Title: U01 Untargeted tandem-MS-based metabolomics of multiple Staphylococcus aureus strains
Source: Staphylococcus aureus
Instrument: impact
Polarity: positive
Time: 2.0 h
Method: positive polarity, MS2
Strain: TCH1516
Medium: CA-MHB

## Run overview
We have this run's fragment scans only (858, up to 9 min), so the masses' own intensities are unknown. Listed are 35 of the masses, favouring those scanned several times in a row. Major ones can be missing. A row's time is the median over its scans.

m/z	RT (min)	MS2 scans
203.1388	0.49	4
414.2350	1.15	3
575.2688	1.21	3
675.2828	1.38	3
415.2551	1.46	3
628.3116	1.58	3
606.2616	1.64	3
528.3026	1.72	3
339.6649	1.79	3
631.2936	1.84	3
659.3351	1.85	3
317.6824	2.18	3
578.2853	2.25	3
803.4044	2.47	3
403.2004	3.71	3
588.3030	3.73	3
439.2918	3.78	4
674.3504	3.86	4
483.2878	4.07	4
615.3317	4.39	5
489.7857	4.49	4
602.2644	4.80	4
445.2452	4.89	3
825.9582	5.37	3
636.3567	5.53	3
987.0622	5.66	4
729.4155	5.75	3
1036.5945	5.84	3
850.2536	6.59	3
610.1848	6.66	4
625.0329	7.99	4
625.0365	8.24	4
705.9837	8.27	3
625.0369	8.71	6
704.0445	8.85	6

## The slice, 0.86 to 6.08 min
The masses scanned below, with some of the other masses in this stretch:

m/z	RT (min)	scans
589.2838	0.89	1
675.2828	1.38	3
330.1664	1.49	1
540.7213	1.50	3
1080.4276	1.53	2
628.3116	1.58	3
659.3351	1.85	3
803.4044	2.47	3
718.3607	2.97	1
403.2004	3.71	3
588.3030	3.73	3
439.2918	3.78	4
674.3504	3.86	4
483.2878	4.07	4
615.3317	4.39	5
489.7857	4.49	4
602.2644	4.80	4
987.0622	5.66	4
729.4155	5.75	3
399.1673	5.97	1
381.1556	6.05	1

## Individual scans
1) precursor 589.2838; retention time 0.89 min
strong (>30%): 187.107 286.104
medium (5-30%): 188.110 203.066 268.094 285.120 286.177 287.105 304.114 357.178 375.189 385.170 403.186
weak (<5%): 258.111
Likely formula C24H40N6O11 ([M+H]+, ion C24H41N6O11+). Class: Carboxylic acids and derivatives.
Peaks: 403.186 C21H27N2O6+ | 286.104 C11H16N3O6+ | 258.111 C15H16NO3+ | 187.107 C8H15N2O3+
Structure candidates for C24H40N6O11 [M+H]+, most likely first: CC(NC(=O)C1CCCN1C(=O)C(NC(=O)C(NC(=O)C(CC(=O)O)NC(=O)C(N)CO)C(C)O)C(C)C)C(=O)O (in silico) 0.11 | something else 0.89

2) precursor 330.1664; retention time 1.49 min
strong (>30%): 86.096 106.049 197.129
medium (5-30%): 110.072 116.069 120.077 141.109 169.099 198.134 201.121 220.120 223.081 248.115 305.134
Likely formula C14H23N3O6 ([M+H]+, ion C14H24N3O6+). This scan alone may not settle the call.
Peaks: 197.129 C10H17N2O2+ | 120.077 C3H10N3O2+ | 116.069 C5H10NO2+ | 110.072 C5H8N3+ | 106.049 C3H8NO3+ | 86.096 C5H12N+
Structure candidates, most likely first: CCC(C)C(NC(=O)C1CCC(=O)N1)C(=O)NC(CO)C(=O)O as [M+H]+ (in silico) 0.04 | Glu-Leu-Ser, CC(C)CC(NC(=O)C(N)CCC(=O)O)C(=O)NC(CO)C(=O)O as [M+H-H2O]+ 0.03 | Glu-Ile-Ser, CCC(C)C(NC(=O)C(N)CCC(=O)O)C(=O)NC(CO)C(=O)O as [M+H-H2O]+ 0.03 | something else 0.90

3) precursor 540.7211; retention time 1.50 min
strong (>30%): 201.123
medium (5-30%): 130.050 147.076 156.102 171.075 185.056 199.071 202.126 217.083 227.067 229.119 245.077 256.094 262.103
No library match. Formula: undetermined. Low-mass fragments fit 130.050 C5H8NO3+.

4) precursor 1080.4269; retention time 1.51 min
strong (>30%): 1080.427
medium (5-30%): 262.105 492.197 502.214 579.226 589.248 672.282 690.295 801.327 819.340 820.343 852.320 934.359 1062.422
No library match. Formula: undetermined. Neutral losses: H2O to 1062.422.

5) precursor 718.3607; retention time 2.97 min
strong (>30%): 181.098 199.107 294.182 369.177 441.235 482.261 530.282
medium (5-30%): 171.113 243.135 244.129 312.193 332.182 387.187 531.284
Likely formula C30H51N7O13 ([M+H]+, ion C30H52N7O13+). Class: Polypeptides.
Peaks: 294.182 C15H24N3O3+ | 199.107 C9H15N2O3+ | 181.098 C9H13N2O2+ | 171.113 C8H15N2O2+

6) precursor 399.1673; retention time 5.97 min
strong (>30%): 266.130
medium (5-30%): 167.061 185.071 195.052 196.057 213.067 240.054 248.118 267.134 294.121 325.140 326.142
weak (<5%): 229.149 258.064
Likely formula C20H22N4O5 ([M+H]+, ion C20H23N4O5+).
Peaks: 294.121 C17H16N3O2+ | 266.130 C16H16N3O+ | 248.118 C16H14N3+ | 213.067 C12H9N2O2+ | 185.071 C11H9N2O+ | 167.061 C11H7N2+
Structure candidates for C20H22N4O5 [M+H]+, most likely first: CC(C)C(NC(=O)c1cc2c(cn1)[nH]c1ccccc12)C(=O)NC(CO)C(=O)O (in silico) 0.20 | something else 0.80

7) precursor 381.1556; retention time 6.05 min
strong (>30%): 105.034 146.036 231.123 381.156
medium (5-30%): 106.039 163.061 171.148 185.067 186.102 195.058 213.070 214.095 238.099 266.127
Composition C20H21N4O4+; not identified further. This ion alone may not settle the call.
Peaks: 381.156 C20H21N4O4+ (precursor) | 266.127 C16H16N3O+ | 231.123 C12H15N4O+ | 213.070 C17H9+ | 186.102 C11H12N3+ | 185.067 C6H9N4O3+ | 163.061 C7H7N4O+ | 146.036 C7H4N3O+ | 105.034 C7H5O+

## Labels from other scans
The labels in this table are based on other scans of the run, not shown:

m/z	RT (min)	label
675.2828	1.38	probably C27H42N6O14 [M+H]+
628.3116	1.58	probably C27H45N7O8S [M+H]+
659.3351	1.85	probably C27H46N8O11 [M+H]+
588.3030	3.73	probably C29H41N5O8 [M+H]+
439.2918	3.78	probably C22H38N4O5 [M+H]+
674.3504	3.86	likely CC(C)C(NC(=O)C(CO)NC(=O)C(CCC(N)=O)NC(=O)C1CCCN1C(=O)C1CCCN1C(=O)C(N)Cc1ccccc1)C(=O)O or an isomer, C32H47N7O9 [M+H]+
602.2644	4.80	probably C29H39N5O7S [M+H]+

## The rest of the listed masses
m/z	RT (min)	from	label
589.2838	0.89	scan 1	probably C24H40N6O11 [M+H]+
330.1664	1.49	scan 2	probably C14H23N3O6 [M+H]+
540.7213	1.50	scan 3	unassigned
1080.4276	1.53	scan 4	unassigned
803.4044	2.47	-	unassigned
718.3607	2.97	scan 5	probably C30H51N7O13 [M+H]+
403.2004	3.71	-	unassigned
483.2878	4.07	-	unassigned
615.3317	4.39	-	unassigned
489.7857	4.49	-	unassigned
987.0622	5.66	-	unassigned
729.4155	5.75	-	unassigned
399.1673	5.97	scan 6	probably C20H22N4O5 [M+H]+
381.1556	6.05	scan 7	probably C20H21N4O4+